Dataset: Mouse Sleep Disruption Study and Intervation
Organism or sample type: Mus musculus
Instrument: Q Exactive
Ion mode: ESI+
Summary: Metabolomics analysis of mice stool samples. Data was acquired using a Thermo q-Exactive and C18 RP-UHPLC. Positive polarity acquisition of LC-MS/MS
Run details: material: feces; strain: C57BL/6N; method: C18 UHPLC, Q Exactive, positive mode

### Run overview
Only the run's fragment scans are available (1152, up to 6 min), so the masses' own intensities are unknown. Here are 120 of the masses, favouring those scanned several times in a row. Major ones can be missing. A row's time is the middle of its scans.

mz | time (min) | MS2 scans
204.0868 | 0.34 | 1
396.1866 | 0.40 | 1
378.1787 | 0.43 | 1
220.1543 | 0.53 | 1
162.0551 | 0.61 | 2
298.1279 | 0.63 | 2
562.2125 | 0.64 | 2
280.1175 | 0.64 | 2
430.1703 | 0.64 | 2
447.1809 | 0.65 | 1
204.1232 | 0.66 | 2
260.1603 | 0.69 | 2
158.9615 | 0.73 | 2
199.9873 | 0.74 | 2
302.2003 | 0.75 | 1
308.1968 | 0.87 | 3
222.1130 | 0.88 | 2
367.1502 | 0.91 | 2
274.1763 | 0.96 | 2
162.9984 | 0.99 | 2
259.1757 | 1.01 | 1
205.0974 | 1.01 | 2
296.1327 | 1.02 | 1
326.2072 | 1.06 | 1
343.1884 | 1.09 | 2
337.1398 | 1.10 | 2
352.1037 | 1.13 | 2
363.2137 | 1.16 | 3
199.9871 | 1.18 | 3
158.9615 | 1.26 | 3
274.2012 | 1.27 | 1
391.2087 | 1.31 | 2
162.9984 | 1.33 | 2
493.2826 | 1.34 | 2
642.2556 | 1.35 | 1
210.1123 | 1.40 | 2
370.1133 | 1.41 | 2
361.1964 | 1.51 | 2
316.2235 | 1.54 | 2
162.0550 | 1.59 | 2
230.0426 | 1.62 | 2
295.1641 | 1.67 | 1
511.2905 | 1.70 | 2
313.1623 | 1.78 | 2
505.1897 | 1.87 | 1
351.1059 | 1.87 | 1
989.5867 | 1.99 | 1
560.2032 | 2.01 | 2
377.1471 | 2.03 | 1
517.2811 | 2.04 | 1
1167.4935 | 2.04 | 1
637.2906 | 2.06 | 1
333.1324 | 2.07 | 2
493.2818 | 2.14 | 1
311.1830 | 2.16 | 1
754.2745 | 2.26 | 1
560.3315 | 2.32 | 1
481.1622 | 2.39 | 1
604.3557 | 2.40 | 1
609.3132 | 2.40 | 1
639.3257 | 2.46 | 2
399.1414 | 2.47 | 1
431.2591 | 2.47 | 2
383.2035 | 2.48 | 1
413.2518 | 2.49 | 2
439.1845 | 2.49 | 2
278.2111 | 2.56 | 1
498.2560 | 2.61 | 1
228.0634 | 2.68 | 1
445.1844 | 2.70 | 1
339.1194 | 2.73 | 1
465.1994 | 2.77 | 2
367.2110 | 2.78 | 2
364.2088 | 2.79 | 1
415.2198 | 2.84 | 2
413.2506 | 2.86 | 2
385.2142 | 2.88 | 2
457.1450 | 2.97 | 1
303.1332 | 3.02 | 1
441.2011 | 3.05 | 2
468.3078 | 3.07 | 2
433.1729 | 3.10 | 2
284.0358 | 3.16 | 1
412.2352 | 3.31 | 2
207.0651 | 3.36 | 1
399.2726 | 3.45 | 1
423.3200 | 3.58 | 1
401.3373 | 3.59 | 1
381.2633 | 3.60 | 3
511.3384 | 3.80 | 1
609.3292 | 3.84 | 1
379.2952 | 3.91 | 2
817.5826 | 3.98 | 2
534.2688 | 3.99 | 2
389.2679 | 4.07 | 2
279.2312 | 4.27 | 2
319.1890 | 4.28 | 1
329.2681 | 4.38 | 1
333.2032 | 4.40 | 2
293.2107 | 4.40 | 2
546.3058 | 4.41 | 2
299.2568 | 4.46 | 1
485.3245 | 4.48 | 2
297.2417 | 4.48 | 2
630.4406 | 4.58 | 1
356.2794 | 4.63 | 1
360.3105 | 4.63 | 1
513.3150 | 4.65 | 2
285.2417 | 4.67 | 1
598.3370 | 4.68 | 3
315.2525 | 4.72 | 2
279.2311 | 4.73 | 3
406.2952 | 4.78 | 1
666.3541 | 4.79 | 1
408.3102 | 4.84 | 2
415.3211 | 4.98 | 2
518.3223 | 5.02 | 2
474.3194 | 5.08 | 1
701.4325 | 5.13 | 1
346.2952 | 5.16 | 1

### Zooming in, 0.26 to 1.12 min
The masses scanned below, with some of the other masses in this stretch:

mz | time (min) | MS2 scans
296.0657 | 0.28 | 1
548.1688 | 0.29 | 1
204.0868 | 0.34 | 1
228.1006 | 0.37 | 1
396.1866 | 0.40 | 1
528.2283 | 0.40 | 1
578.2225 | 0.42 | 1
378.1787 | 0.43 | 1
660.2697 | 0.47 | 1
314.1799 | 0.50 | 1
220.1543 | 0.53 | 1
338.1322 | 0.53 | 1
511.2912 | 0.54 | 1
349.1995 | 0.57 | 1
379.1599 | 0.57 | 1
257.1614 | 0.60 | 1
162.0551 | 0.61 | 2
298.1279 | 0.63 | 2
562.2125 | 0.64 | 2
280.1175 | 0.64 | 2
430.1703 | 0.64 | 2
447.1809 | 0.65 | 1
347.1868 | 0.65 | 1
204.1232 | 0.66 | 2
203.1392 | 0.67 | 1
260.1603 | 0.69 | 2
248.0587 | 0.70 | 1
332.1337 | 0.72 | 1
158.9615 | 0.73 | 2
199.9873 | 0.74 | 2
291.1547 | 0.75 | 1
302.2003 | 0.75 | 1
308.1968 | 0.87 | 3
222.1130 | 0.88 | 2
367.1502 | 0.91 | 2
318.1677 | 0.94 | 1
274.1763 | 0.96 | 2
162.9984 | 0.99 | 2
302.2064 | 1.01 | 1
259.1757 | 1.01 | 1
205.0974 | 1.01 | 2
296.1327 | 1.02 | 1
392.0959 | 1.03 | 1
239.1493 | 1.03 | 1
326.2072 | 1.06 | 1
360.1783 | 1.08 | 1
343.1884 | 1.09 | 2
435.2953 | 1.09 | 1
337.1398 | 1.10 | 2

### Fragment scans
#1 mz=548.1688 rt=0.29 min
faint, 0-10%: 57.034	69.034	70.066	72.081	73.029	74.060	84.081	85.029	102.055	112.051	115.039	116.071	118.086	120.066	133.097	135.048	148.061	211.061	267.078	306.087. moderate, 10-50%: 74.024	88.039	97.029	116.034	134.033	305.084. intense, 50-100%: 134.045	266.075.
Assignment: By mass alone: 120.066 C4H10NO3+, 116.071 C5H10NO2+, 116.034 C4H6NO3+, 115.039 C5H7O3+, 88.039 C3H6NO2+, 74.024 C2H4NO2+, 73.029 C3H5O2+.

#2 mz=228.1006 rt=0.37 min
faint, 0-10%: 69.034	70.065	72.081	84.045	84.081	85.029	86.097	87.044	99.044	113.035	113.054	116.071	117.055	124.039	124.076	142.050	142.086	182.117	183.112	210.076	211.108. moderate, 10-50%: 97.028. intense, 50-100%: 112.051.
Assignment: By mass alone: 87.044 C4H7O2+, 84.081 C5H10N+, 70.065 C4H8N+.

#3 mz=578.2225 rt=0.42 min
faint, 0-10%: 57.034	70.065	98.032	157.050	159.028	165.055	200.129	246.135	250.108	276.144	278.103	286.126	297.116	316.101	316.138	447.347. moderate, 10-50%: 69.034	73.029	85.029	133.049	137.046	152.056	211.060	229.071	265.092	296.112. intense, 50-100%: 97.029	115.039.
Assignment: Best ion formula, uncertain: C28H36NO12+. Estimated probability 0.53.
Fragment ions: m/z 57.034 C3H5O+ | m/z 69.034 C4H5O+ | m/z 73.029 C3H5O2+ | m/z 85.029 C4H5O2+ | m/z 97.029 C5H5O2+ | m/z 115.039 C5H7O3+ | m/z 133.049 C5H9O4+ | m/z 137.046 C4H9O5+ | m/z 152.056 C4H10NO5+ | m/z 157.050 C7H9O4+ | m/z 211.060 C10H11O5+ | m/z 229.071 C10H13O6+ | m/z 246.135 C11H20NO5+ | m/z 250.108 C13H16NO4+ | m/z 265.092 C10H17O8+ | m/z 276.144 C12H22NO6+ | m/z 278.103 C14H16NO5+ | m/z 296.112 C14H18NO6+ | m/z 316.101 C13H18NO8+ | m/z 316.138 C14H22NO7+

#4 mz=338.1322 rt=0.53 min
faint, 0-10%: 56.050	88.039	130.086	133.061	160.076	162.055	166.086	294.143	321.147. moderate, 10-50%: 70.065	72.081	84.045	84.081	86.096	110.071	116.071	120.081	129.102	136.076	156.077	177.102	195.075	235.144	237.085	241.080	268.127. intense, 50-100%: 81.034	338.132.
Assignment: By mass alone: 120.081 C8H10N+, 116.071 C5H10NO2+, 88.039 C3H6NO2+, 86.096 C5H12N+, 84.081 C5H10N+, 84.045 C4H6NO+, 72.081 C4H10N+, 70.065 C4H8N+, 56.050 C3H6N+. Possible markers: 120.081 (phenylalanine immonium), 86.096 (leucine or isoleucine immonium), 84.081 (lysine or pipecolate immonium). Ranked ion formulas (unconfirmed): C15H20N3O6+ 0.10; C13H21N3NaO6+ 0.09.

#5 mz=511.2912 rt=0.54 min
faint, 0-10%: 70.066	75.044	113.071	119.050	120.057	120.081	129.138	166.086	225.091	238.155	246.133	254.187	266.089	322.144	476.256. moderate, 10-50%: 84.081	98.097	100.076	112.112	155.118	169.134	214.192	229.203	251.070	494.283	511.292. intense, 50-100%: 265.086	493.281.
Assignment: Ion C28H39N4O5+, likely [M+H]+ of C28H38N4O5; structure open. Estimated probability 0.90.
Fragment ions: m/z 70.066 C4H8N+ | m/z 75.044 C3H7O2+ | m/z 84.081 C5H10N+ | m/z 98.097 C6H12N+ | m/z 100.076 C5H10NO+ | m/z 112.112 C7H14N+ | m/z 113.071 C5H9N2O+ | m/z 119.050 C8H7O+ | m/z 120.081 C8H10N+ | m/z 129.138 C7H17N2+ | m/z 155.118 C8H15N2O+ | m/z 166.086 C9H12NO2+ | m/z 169.134 C9H17N2O+ | m/z 214.192 C11H24N3O+ | m/z 225.091 C15H13O2+ | m/z 229.203 C11H25N4O+ | m/z 238.155 C12H20N3O2+ | m/z 246.133 C11H20NO5+ | m/z 251.070 C16H11O3+ | m/z 254.187 C13H24N3O2+ | m/z 265.086 C17H13O3+ | m/z 322.144 C20H20NO3+ | m/z 476.256 C28H34N3O4+ (loss of H2O + NH3) | m/z 493.281 C28H37N4O4+ (loss of H2O) | m/z 511.292 precursor

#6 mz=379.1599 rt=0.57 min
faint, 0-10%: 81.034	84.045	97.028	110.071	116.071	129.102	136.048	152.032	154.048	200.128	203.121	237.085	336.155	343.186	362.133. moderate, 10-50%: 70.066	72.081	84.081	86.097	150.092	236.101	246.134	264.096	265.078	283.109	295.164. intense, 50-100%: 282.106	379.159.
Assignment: Ion C15H24N4NaO6+, likely [M+Na]+ of C15H24N4O6; structure open. Estimated probability 0.95.
Fragment ions: m/z 70.066 C4H8N+ | m/z 72.081 C4H10N+ | m/z 81.034 C5H5O+ | m/z 84.045 C4H6NO+ | m/z 84.081 C5H10N+ | m/z 86.097 C5H12N+ | m/z 97.028 C5H5O2+ | m/z 110.071 C5H8N3+ | m/z 116.071 C5H10NO2+ | m/z 129.102 C6H13N2O+ | m/z 136.048 C4H7N3NaO+ | m/z 150.092 C9H12NO+ | m/z 152.032 C5H7NNaO3+ | m/z 154.048 C5H9NNaO3+ | m/z 200.128 C10H18NO3+ | m/z 246.134 C11H20NO5+ | m/z 265.078 C10H14N2NaO5+ | m/z 282.106 C10H17N3NaO5+ (loss of C5H7NO) | m/z 336.155 C14H23N3NaO5+ (loss of HNCO) | m/z 362.133 C15H21N3NaO6+ (loss of NH3) | m/z 379.159 precursor

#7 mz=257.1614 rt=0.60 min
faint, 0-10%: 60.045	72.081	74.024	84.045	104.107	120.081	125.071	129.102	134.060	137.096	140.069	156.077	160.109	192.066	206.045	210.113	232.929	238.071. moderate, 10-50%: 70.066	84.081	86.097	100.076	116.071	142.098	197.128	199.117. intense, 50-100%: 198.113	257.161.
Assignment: Ion C11H21N4O3+, likely [M+H]+ of C11H20N4O3; structure open. Estimated probability 0.93. Class: Carboxylic acids and derivatives.
Fragment ions: m/z 70.066 C4H8N+ | m/z 72.081 C4H10N+ | m/z 74.024 C2H4NO2+ | m/z 84.045 C4H6NO+ | m/z 84.081 C5H10N+ | m/z 86.097 C5H12N+ | m/z 100.076 C5H10NO+ | m/z 116.071 C5H10NO2+ | m/z 125.071 C6H9N2O+ | m/z 129.102 C6H13N2O+ | m/z 142.098 C6H12N3O+ | m/z 160.109 C6H14N3O2+ (loss of C5H7NO) | m/z 197.128 C10H17N2O2+ (loss of CH4N2O) | m/z 198.113 C10H16NO3+ (loss of CH5N3) | m/z 257.161 precursor
Chance of each structure for C11H20N4O3 [M+H]+: N=C(N)NCCCCC(=O)N1CCCC1C(=O)O (in silico) 0.20 | none of these 0.80

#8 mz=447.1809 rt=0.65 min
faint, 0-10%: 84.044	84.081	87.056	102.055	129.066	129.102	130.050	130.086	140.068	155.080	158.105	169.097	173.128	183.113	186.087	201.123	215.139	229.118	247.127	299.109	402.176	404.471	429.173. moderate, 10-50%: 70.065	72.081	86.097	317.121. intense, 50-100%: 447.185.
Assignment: Mass differences fit H2O to 429.173. Ranked ion formulas (unconfirmed): C15H31N2O13+ 0.51; C20H27N6O4S+ 0.20. If C15H31N2O13+: assigned ions: 429.173 C15H29N2O12+, 299.109 C9H19N2O9+, 247.127 C10H19N2O5+, 229.118 C10H17N2O4+, 215.139 C10H19N2O3+, 201.123 C9H17N2O3+, 183.113 C9H15N2O2+, 173.128 C8H17N2O2+, 169.097 C8H13N2O2+, 155.080 C7H11N2O2+, 130.086 C6H12NO2+, 130.050 C5H8NO3+, 129.102 C6H13N2O+, 129.066 C5H9N2O2+, 102.055 C4H8NO2+, 87.056 C3H7N2O+, 86.097 C5H12N+, 84.081 C5H10N+, 84.044 C4H6NO+, 72.081 C4H10N+, 70.065 C4H8N+.

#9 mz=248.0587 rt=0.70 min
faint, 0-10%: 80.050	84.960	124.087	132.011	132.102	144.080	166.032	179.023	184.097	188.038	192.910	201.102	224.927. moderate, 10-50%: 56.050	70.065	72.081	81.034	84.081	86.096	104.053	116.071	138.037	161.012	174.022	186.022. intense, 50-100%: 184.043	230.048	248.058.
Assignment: Ion C9H14NO5S+, likely [M+H]+ of C9H13NO5S; structure open. Estimated probability 0.87. Class: Carboxylic acids and derivatives.
Fragment ions: m/z 56.050 C3H6N+ | m/z 70.065 C4H8N+ | m/z 72.081 C4H10N+ | m/z 80.050 C5H6N+ | m/z 81.034 C5H5O+ | m/z 84.081 C5H10N+ | m/z 86.096 C5H12N+ | m/z 104.053 C4H10NS+ | m/z 116.071 C5H10NO2+ | m/z 132.011 C4H6NO2S+ | m/z 132.102 C6H14NO2+ | m/z 138.037 C7H8NS+ | m/z 166.032 C8H8NOS+ | m/z 174.022 C6H8NO3S+ (loss of C3H6O2) | m/z 184.043 C8H10NO2S+ (loss of CH2O2 + H2O) | m/z 184.097 C9H14NO3+ (loss of O2S) | m/z 186.022 C7H8NO3S+ (loss of C2H6O2) | m/z 188.038 C7H10NO3S+ (loss of C2H4O2) | m/z 230.048 C9H12NO4S+ (loss of H2O) | m/z 248.058 precursor

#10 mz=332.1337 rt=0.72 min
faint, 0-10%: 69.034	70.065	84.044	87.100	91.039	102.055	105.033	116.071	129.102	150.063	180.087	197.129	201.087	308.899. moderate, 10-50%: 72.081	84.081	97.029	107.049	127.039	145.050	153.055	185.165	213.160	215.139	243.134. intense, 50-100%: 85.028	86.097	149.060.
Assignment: The ion is C14H22NO8+. Estimated probability 0.99.
Fragment ions: m/z 85.028 C4H5O2+ | m/z 91.039 C3H7O3+ | m/z 97.029 C5H5O2+ | m/z 105.033 C7H5O+ | m/z 107.049 C7H7O+ | m/z 127.039 C6H7O3+ | m/z 145.050 C6H9O4+ | m/z 149.060 C9H9O2+ | m/z 153.055 C8H9O3+ | m/z 180.087 C6H14NO5+

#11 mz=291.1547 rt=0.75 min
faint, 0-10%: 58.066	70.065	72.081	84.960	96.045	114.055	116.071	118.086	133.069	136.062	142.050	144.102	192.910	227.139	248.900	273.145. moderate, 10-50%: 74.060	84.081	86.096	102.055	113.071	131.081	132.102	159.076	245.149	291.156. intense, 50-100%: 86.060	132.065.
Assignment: Ion C12H23N2O6+, likely [M+H]+ of C12H22N2O6; structure open. Estimated probability 0.98.
Fragment ions: m/z 58.066 C3H8N+ | m/z 70.065 C4H8N+ | m/z 72.081 C4H10N+ | m/z 74.060 C3H8NO+ | m/z 84.081 C5H10N+ | m/z 86.060 C4H8NO+ | m/z 86.096 C5H12N+ | m/z 102.055 C4H8NO2+ | m/z 113.071 C5H9N2O+ | m/z 114.055 C5H8NO2+ | m/z 116.071 C5H10NO2+ | m/z 131.081 C5H11N2O2+ | m/z 132.065 C5H10NO3+ | m/z 132.102 C6H14NO2+ | m/z 136.062 C4H10NO4+ | m/z 159.076 C6H11N2O3+ | m/z 227.139 C11H19N2O3+ (loss of CH2O2 + H2O) | m/z 245.149 C11H21N2O4+ (loss of CH2O2) | m/z 273.145 C12H21N2O5+ (loss of H2O) | m/z 291.156 precursor

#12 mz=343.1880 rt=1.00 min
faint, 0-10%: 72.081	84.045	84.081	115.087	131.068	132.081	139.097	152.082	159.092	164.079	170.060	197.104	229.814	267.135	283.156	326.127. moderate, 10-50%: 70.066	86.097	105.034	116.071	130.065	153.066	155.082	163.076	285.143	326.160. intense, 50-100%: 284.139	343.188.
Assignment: Ion C17H23N6O2+, likely [M+H]+ of C17H22N6O2; structure open. Estimated probability 0.90.
Fragment ions: m/z 70.066 C4H8N+ | m/z 72.081 C4H10N+ | m/z 84.045 C4H6NO+ | m/z 84.081 C5H10N+ | m/z 86.097 C5H12N+ | m/z 105.034 C7H5O+ | m/z 115.087 C5H11N2O+ | m/z 116.071 C5H10NO2+ | m/z 130.065 C9H8N+ | m/z 132.081 C9H10N+ | m/z 153.066 C7H9N2O2+ | m/z 155.082 C7H11N2O2+ | m/z 163.076 C10H11O2+ | m/z 170.060 C11H8NO+ | m/z 197.104 C8H13N4O2+ | m/z 267.135 C14H15N6+ (loss of C3H8O2) | m/z 283.156 C16H19N4O+ (loss of CH4N2O) | m/z 284.139 C16H18N3O2+ (loss of CH5N3) | m/z 326.160 C17H20N5O2+ (loss of NH3) | m/z 343.188 precursor
Chance of each structure for C17H22N6O2 [M+H]+: NC(N)=NCCCC1NC(=O)C(Cc2c[nH]c3ccccc23)NC1=O 0.50 | none of these 0.50

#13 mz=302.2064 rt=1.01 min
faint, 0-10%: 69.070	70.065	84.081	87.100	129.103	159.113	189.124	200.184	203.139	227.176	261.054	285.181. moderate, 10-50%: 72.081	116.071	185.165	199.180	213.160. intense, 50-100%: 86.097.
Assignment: [M+H]+ of C14H27N3O4; a weak lead is Ile-Val-Ala, CCC(C)C(N)C(=O)NC(C(=O)NC(C)C(=O)O)C(C)C or something close to it. Estimated probability 0.50.
Fragment ions: m/z 70.065 C4H8N+ | m/z 72.081 C4H10N+ | m/z 84.081 C5H10N+ | m/z 86.097 C5H12N+ | m/z 116.071 C5H10NO2+ | m/z 159.113 C7H15N2O2+ | m/z 185.165 C10H21N2O+ | m/z 189.124 C8H17N2O3+ | m/z 199.180 C11H23N2O+ | m/z 203.139 C9H19N2O3+ (loss of C5H9NO) | m/z 213.160 C11H21N2O2+ (loss of C3H7NO2) | m/z 285.181 C14H25N2O4+ (loss of NH3)
Chance of each structure for C14H27N3O4 [M+H]+: Ile-Val-Ala, CCC(C)C(N)C(=O)NC(C(=O)NC(C)C(=O)O)C(C)C 0.24 | Val-Ile-Ala, CCC(C)C(NC(=O)C(N)C(C)C)C(=O)NC(C)C(=O)O 0.04 | Leu-Val-Ala, CC(C)CC(N)C(=O)NC(C(=O)NC(C)C(=O)O)C(C)C 0.03 | none of these 0.69

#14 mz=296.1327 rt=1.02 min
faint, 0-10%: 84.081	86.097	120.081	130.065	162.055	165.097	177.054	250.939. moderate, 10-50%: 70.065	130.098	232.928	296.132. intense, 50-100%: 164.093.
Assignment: Ion C12H18N5O4+, likely [M+H]+ of C12H17N5O4; structure open. Estimated probability 0.70.
Fragment ions: m/z 70.065 C4H8N+ | m/z 84.081 C5H10N+ | m/z 86.097 C5H12N+ | m/z 130.065 C9H8N+ | m/z 130.098 C5H12N3O+ | m/z 164.093 C7H10N5+ | m/z 296.132 precursor
Chance of each structure for C12H17N5O4 [M+H]+: N6,N6-Dimethyladenosine, CN(C)c1ncnc2c1ncn2C1OC(CO)C(O)C1O 0.15 | CNc1nc(C)nc2c1ncn2C1OC(CO)C(O)C1O 0.03 | none of these 0.82

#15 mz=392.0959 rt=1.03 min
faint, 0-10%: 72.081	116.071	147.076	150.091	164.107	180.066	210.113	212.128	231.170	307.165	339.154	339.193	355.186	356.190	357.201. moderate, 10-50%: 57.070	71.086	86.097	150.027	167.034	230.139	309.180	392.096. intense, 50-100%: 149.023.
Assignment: By mass alone: 86.097 C5H12N+, 71.086 C5H11+, 57.070 C4H9+.

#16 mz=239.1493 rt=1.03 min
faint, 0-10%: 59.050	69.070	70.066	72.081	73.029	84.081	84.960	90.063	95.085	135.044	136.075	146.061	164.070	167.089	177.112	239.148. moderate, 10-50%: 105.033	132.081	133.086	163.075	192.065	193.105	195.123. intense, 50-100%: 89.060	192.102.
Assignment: Likely pentaethylene glycol, OCCOCCOCCOCCOCCO (C10H22O6, [M+H]+). Estimated probability 0.74.
Fragment ions: m/z 89.060 C4H9O2+ (*CCOCCO) | m/z 105.033 C7H5O+ | m/z 133.086 C6H13O3+ (*CCOCCOCCO) | m/z 195.123 C8H19O5+ (loss of C2H4O) | m/z 239.148 precursor
Chance of each structure for C10H22O6 [M+H]+: pentaethylene glycol, OCCOCCOCCOCCOCCO 0.74 | none of these 0.26

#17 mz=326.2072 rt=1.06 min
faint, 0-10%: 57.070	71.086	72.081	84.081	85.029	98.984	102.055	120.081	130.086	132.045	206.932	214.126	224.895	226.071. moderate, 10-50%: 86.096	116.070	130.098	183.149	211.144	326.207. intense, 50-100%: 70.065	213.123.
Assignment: [M+H]+ of C16H27N3O4; a weak lead is Ile-Pro-Pro, CCC(C)C(N)C(=O)N1CCCC1C(=O)N1CCCC1C(=O)O or something close to it. Estimated probability 0.55.
Fragment ions: m/z 70.065 C4H8N+ | m/z 71.086 C5H11+ | m/z 72.081 C4H10N+ | m/z 84.081 C5H10N+ | m/z 86.096 C5H12N+ | m/z 102.055 C4H8NO2+ | m/z 116.070 C5H10NO2+ | m/z 120.081 C8H10N+ | m/z 130.086 C6H12NO2+ | m/z 130.098 C5H12N3O+ | m/z 132.045 C8H6NO+ | m/z 183.149 C10H19N2O+ | m/z 211.144 C11H19N2O2+ | m/z 213.123 C10H17N2O3+ | m/z 326.207 precursor

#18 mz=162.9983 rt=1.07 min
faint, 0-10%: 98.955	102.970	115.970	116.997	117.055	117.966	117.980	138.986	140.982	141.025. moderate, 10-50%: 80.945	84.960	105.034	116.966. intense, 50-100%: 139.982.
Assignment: Likely inorganic or metal-containing ion. A better scan would help confirm this. Estimated probability 0.78.

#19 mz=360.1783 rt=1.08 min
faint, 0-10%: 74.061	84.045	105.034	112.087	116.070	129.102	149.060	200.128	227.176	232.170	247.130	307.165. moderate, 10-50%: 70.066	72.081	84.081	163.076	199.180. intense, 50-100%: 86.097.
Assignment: The ion is C20H26NO5+. A better scan would help confirm this. Estimated probability 0.95.
Fragment ions: m/z 105.034 C7H5O+ | m/z 149.060 C9H9O2+ | m/z 163.076 C10H11O2+ | m/z 200.128 C10H18NO3+ | m/z 232.170 C15H22NO+

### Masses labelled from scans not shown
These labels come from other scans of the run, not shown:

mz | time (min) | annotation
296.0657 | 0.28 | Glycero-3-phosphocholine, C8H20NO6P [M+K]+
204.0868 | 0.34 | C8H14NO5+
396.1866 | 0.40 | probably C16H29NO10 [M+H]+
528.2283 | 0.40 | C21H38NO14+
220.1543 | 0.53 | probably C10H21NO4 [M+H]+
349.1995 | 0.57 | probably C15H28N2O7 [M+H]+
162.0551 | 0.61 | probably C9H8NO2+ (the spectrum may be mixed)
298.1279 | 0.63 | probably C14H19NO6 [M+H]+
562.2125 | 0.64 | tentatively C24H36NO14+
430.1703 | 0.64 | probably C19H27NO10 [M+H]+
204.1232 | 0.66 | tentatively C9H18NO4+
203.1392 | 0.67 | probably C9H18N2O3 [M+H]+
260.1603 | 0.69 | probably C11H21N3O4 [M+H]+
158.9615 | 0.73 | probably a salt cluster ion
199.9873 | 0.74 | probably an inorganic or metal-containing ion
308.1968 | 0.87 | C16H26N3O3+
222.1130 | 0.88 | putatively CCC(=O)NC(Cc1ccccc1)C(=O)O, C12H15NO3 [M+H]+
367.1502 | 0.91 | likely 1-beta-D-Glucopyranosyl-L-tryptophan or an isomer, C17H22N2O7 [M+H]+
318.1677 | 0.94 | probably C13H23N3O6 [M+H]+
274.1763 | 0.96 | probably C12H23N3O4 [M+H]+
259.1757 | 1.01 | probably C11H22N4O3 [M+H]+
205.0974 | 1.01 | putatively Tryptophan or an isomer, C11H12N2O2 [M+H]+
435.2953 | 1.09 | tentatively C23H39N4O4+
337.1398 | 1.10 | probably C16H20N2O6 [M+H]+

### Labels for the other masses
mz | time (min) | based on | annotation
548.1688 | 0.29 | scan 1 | no label
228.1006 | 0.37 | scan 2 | no label
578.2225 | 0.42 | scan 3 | tentatively C28H36NO12+
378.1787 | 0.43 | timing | probably [M+H-H2O]+ of the molecule that gives 396.1866 (C16H29NO10)
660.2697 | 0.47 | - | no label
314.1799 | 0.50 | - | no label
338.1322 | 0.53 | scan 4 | no label
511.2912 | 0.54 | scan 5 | probably C28H38N4O5 [M+H]+
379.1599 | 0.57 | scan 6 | probably C15H24N4O6 [M+Na]+
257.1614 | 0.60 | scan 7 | probably C11H20N4O3 [M+H]+
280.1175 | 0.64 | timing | probably [M+H-H2O]+ of the molecule that gives 298.1279 (C14H19NO6)
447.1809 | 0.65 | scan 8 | no label
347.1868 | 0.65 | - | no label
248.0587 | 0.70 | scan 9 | probably C9H13NO5S [M+H]+
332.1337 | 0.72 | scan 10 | C14H22NO8+
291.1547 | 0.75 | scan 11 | probably C12H22N2O6 [M+H]+
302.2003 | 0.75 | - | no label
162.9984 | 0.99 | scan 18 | probably an inorganic or metal-containing ion
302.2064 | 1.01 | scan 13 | tentatively Ile-Val-Ala or an isomer, C14H27N3O4 [M+H]+
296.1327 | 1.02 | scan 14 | probably C12H17N5O4 [M+H]+
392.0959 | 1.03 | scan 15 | no label
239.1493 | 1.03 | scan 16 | likely pentaethylene glycol, C10H22O6 [M+H]+, usually a lab contaminant
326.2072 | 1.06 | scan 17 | tentatively Ile-Pro-Pro or an isomer, C16H27N3O4 [M+H]+
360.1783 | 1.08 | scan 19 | probably C20H26NO5+
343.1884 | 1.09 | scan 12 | probably C17H22N6O2 [M+H]+

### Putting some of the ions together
- At 0.40 min, 2 masses probably come from one molecule, C16H29NO10: 396.1866 [M+H]+ and 378.1787 [M+H-H2O]+.
- At 0.63 min, 2 masses probably come from one molecule, C14H19NO6: 298.1279 [M+H]+ and 280.1175 [M+H-H2O]+.